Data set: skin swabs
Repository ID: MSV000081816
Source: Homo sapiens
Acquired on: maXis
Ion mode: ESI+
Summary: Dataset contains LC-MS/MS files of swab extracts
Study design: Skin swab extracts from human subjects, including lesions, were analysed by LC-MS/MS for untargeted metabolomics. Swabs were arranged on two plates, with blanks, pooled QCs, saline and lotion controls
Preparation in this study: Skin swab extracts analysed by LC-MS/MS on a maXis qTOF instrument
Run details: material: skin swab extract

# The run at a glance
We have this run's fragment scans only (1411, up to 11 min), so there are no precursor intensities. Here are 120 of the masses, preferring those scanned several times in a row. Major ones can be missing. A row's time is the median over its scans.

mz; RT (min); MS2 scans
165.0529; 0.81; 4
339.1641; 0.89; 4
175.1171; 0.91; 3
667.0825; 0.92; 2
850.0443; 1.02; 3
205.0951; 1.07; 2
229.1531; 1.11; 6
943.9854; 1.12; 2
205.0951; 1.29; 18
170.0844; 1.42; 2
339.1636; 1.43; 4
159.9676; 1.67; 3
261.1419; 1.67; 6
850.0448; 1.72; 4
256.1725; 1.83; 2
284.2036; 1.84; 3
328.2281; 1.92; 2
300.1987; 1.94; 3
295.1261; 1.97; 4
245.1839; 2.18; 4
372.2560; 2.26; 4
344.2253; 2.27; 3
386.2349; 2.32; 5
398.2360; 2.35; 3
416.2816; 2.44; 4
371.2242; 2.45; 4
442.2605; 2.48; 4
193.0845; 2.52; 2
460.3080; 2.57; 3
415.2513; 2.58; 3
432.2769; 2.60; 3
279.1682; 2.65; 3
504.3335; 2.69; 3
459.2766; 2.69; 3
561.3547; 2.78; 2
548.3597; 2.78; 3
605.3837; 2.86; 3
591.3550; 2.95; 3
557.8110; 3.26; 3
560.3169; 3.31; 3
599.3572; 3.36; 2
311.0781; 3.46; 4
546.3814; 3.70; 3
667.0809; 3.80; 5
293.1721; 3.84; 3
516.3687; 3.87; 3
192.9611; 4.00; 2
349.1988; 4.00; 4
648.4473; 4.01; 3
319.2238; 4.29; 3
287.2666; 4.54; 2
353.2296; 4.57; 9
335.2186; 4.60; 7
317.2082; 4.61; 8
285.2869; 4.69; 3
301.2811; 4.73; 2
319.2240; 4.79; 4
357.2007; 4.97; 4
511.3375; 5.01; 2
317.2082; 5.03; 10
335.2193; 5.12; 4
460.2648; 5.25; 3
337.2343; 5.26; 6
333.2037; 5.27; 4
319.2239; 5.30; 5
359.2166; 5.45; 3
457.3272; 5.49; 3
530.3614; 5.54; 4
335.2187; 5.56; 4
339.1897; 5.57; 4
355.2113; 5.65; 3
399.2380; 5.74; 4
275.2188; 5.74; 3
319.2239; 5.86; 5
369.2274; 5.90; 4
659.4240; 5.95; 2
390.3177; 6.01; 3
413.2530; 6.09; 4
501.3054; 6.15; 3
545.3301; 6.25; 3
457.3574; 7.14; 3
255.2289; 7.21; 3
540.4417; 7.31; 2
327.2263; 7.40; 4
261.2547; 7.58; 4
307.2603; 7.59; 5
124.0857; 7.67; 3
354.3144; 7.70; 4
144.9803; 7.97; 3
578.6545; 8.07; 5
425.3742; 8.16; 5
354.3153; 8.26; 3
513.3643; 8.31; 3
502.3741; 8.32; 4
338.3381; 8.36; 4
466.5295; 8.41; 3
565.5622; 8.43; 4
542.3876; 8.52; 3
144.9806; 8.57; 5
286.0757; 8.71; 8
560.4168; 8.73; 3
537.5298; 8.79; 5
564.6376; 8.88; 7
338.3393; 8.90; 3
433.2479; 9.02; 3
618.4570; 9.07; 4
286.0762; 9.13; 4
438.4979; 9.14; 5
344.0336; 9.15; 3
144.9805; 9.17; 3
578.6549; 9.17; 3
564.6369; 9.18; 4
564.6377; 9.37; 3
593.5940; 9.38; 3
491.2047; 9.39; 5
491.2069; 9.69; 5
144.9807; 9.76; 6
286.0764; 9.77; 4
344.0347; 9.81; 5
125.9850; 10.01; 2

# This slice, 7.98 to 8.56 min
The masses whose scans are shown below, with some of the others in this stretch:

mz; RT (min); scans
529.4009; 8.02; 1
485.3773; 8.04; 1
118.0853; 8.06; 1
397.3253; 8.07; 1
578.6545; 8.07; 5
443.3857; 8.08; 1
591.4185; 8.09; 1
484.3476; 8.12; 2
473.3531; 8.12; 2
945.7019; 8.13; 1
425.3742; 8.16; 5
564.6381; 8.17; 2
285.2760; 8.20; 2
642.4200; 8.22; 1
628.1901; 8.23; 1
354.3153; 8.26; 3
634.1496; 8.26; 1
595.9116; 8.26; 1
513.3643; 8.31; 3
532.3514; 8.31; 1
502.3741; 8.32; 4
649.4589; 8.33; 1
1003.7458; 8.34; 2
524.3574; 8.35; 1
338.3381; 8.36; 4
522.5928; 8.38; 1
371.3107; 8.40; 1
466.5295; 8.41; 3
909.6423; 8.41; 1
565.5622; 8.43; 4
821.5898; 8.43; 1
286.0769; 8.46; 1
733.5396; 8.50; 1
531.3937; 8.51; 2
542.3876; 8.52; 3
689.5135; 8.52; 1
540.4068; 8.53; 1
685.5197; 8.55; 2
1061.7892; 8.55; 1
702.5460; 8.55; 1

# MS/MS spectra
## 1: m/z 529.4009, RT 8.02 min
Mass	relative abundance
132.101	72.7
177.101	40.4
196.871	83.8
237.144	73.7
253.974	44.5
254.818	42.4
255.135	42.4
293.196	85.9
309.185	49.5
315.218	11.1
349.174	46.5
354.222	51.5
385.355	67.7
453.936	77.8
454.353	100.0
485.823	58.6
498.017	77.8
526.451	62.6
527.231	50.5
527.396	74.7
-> Tentative composition C28H58NaO7+. Another ion of the same compound would help confirm this.

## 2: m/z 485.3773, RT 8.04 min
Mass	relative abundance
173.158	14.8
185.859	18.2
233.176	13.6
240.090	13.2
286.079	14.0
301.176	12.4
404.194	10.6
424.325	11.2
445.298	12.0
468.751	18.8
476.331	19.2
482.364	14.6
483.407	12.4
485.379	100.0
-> Tentative composition C26H54NaO6+. Another ion of the same compound would help confirm this. Some main peaks are unassigned, so the spectrum may be mixed.

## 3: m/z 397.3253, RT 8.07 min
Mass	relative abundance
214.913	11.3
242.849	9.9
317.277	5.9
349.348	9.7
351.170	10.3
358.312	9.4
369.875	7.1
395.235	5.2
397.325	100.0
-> The ion is C22H46NaO4+. Another ion of the same compound would help confirm this.

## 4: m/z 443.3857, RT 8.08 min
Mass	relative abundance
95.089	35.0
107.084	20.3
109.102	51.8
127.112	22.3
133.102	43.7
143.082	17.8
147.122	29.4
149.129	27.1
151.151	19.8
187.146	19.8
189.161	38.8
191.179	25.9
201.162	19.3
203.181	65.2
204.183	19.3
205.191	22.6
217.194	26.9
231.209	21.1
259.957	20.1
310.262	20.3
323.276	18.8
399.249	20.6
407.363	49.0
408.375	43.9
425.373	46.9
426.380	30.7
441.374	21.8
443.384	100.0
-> The ion is C30H51O2+.
Assigned peaks:
m/z 443.384 precursor
m/z 425.373 C30H49O+ loss of H2O
m/z 407.363 C30H47+ loss of 2 H2O
m/z 231.209 C17H27+
m/z 217.194 C16H25+
m/z 203.181 C15H23+
m/z 201.162 C15H21+
m/z 191.179 C14H23+
m/z 187.146 C14H19+
m/z 133.102 C10H13+
m/z 127.112 C8H15O+
m/z 109.102 C8H13+
m/z 107.084 C8H11+

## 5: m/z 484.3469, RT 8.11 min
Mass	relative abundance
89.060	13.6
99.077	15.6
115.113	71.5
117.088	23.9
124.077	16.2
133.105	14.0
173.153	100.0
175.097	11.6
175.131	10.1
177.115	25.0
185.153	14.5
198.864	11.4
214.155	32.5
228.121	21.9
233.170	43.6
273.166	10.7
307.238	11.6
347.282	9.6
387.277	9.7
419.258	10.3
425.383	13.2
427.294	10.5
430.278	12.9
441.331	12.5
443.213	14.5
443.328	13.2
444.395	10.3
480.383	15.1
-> By mass alone: 124.077 C7H10NO+, 115.113 C7H15O+, 89.060 C4H9O2+.

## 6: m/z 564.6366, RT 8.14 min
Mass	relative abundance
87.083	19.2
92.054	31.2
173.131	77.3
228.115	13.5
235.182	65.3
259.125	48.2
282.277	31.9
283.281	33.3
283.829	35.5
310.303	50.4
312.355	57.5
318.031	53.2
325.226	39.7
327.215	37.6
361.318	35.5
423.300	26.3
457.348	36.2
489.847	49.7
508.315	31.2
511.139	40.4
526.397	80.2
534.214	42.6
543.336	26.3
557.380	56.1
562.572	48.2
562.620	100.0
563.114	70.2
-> Tentative composition C39H82N+. A better scan would help confirm this.

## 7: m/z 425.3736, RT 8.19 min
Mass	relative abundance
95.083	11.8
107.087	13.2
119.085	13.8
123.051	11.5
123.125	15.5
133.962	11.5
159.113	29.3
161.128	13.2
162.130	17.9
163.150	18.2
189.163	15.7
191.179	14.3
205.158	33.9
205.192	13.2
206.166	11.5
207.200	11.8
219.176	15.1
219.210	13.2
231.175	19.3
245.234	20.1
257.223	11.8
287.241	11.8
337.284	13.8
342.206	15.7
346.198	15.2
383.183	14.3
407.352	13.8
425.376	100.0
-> The ion is C30H49O+. A better scan would help confirm this.

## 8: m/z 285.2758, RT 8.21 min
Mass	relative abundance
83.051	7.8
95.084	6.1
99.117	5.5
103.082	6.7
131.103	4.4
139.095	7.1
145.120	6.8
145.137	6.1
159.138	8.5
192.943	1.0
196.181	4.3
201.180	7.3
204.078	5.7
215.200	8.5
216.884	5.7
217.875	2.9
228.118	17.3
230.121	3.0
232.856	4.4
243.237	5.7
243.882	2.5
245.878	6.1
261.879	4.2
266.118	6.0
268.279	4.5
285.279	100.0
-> Tentative composition C18H37O2+. A better scan would help confirm this.

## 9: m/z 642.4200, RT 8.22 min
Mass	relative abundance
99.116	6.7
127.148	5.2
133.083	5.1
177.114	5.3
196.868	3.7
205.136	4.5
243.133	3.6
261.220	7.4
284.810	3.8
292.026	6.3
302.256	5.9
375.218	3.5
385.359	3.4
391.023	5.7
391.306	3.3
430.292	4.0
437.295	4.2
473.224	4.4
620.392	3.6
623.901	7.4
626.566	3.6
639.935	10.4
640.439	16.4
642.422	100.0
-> By mass alone: 127.148 C9H19+, 99.116 C7H15+.

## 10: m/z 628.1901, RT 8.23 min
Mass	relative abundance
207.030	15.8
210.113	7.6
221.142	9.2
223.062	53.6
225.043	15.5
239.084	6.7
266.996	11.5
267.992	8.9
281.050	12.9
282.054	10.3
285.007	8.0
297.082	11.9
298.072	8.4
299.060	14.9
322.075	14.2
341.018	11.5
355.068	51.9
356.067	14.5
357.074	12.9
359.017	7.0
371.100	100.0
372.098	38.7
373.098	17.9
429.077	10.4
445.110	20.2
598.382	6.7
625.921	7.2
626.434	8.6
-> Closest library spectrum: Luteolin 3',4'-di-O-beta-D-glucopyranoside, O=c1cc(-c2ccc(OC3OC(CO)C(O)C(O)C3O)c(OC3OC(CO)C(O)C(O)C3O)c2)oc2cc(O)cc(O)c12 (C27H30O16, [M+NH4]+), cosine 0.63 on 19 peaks; too weak to name it.

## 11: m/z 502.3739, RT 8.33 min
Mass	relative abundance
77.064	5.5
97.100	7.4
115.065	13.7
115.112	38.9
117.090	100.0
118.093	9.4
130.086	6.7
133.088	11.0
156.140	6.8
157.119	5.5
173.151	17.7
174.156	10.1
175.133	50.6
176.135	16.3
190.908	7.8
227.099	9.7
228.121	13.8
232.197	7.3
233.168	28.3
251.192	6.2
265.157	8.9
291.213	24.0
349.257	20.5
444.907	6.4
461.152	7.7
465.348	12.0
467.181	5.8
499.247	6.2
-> Tentative composition C27H52NO7+.
Assigned peaks:
m/z 349.257 C18H37O6+
m/z 265.157 C19H21O+
m/z 228.121 C11H18NO4+
m/z 175.133 C9H19O3+
m/z 173.151 C10H21O2+
m/z 156.140 C9H18NO+
m/z 130.086 C6H12NO2+
m/z 117.090 C6H13O2+
m/z 115.112 C7H15O+
m/z 97.100 C7H13+

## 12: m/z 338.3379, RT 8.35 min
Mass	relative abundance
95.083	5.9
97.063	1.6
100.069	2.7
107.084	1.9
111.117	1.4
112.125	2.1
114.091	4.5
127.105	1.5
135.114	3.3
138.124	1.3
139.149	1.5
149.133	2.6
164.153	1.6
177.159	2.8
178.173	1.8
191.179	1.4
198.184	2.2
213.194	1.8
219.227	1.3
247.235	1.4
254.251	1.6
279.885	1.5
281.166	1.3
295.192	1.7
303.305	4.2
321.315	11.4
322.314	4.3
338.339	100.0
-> Tentatively the lipid FA 22:1 amide (C22H43NO, [M+H]+). A better scan would help confirm this.
Assigned peaks:
m/z 338.339 precursor
m/z 322.314 C21H40NO+ loss of CH4
m/z 321.315 C22H41O+ loss of NH3
m/z 303.305 C22H39+ loss of H2O + NH3
m/z 198.184 C12H24NO+
m/z 149.133 C11H17+
m/z 139.149 C10H19+
m/z 114.091 C6H12NO+
m/z 111.117 C8H15+
m/z 107.084 C8H11+
m/z 97.063 C6H9O+

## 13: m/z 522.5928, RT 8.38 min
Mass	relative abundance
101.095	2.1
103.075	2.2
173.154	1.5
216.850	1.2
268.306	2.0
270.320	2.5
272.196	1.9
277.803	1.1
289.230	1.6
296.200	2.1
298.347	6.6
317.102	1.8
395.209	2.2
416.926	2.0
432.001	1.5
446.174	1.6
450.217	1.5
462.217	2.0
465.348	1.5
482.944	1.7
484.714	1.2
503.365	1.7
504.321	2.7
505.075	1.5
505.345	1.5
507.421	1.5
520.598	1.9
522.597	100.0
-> Tentative composition C36H76N+. A better scan would help confirm this.

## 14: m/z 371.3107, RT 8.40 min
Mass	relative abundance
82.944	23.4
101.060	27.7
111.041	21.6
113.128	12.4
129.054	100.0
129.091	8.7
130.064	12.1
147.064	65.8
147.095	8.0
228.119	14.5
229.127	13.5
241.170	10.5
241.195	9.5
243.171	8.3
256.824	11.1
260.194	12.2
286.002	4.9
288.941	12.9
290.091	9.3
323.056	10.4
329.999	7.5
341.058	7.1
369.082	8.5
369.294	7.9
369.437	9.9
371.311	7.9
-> [M+H]+ of C22H42O4; best candidate, uncertain: Di(2-ethylhexyl) adipate, CCCCC(CC)COC(=O)CCCCC(=O)OCC(CC)CCCC. Class: Fatty Acyls. A better scan would help confirm this.
Candidates for C22H42O4 [M+H]+, with the chance of each:
Di(2-ethylhexyl) adipate, CCCCC(CC)COC(=O)CCCCC(=O)OCC(CC)CCCC (50%)
Dioctyl adipate, CCCCCCCCOC(=O)CCCCC(=O)OCCCCCCCC (7%)
dioctan-2-yl hexanedioate, CCCCCCC(C)OC(=O)CCCCC(=O)OC(C)CCCCCC (3%)
not listed (40%)
Assigned peaks:
m/z 371.311 precursor
m/z 147.064 C6H11O4+
m/z 129.091 C7H13O2+
m/z 129.054 C6H9O3+
m/z 101.060 C5H9O2+

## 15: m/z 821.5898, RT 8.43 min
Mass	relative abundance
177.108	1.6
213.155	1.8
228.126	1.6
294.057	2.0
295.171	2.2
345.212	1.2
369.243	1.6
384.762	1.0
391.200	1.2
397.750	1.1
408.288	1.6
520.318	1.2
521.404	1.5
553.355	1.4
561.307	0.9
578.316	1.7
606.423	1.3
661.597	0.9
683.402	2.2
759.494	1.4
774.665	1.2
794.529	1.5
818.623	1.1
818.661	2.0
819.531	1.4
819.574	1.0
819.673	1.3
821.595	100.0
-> Tentative composition C42H86NaO13+. Another ion of the same compound would help confirm this.

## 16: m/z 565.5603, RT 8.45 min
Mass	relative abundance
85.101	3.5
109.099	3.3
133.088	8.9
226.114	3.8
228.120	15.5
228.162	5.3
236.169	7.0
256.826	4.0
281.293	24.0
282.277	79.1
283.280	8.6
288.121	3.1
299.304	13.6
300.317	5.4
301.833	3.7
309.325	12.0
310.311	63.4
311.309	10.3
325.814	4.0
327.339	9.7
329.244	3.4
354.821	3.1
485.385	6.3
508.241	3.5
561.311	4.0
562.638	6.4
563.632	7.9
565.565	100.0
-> Likely N-[2-(hexadecanoylamino)ethyl]octadecanamide, CCCCCCCCCCCCCCCCCC(=O)NCCNC(=O)CCCCCCCCCCCCCCC or a close isomer (C36H72N2O2, [M+H]+). Class: Fatty Acyls. A better scan would help confirm this.
Assigned peaks:
m/z 565.565 precursor
m/z 327.339 C20H43N2O+
m/z 311.309 C19H39N2O+
m/z 310.311 C20H40NO+
m/z 309.325 C20H41N2+
m/z 299.304 C18H39N2O+
m/z 282.277 C18H36NO+
m/z 281.293 C18H37N2+
m/z 85.101 C6H13+

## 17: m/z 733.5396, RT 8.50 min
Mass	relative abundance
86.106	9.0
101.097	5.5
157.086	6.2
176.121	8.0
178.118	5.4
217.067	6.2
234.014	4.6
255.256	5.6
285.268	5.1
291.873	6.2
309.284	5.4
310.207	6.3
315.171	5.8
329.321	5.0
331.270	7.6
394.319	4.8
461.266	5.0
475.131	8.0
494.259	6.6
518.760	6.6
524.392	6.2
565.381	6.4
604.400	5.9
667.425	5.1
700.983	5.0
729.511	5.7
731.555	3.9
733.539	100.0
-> Tentative composition C38H78NaO11+. Another ion of the same compound would help confirm this.

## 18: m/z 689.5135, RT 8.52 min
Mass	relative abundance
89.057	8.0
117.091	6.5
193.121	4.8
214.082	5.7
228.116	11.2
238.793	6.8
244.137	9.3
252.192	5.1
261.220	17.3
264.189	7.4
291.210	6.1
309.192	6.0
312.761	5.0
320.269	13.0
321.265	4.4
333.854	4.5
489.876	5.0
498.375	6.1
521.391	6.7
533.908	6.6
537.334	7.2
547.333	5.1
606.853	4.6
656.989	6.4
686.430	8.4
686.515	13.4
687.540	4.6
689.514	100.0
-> Tentative composition C36H74NaO10+. Another ion of the same compound would help confirm this.

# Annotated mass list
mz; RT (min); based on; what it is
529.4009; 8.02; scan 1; tentatively C28H58NaO7+
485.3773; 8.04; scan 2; tentatively C26H54NaO6+ (the spectrum may be mixed)
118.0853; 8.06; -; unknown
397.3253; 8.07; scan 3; probably C22H46NaO4+
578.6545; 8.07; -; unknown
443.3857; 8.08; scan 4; C30H51O2+
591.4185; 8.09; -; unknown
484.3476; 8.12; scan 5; unknown
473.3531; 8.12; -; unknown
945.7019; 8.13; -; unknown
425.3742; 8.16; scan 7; probably C30H49O+
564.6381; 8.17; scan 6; tentatively C39H82N+
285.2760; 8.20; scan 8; tentatively C18H37O2+
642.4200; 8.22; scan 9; unknown
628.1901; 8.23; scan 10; unknown
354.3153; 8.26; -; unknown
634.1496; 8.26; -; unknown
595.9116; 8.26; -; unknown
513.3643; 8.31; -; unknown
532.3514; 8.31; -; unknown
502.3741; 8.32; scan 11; tentatively C27H52NO7+
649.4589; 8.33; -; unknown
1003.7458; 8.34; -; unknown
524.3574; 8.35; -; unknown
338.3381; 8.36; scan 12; tentatively FA 22:1 amide, C22H43NO [M+H]+, usually a lab contaminant
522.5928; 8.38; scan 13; tentatively C36H76N+
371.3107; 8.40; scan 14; tentatively Di(2-ethylhexyl) adipate, C22H42O4 [M+H]+, usually a lab contaminant
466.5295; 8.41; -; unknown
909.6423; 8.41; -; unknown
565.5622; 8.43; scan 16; likely N-[2-(hexadecanoylamino)ethyl]octadecanamide or an isomer, C36H72N2O2 [M+H]+, usually a lab contaminant
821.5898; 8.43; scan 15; tentatively C42H86NaO13+
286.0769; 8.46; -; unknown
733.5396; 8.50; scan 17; tentatively C38H78NaO11+
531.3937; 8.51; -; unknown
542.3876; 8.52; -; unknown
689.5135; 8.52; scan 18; tentatively C36H74NaO10+
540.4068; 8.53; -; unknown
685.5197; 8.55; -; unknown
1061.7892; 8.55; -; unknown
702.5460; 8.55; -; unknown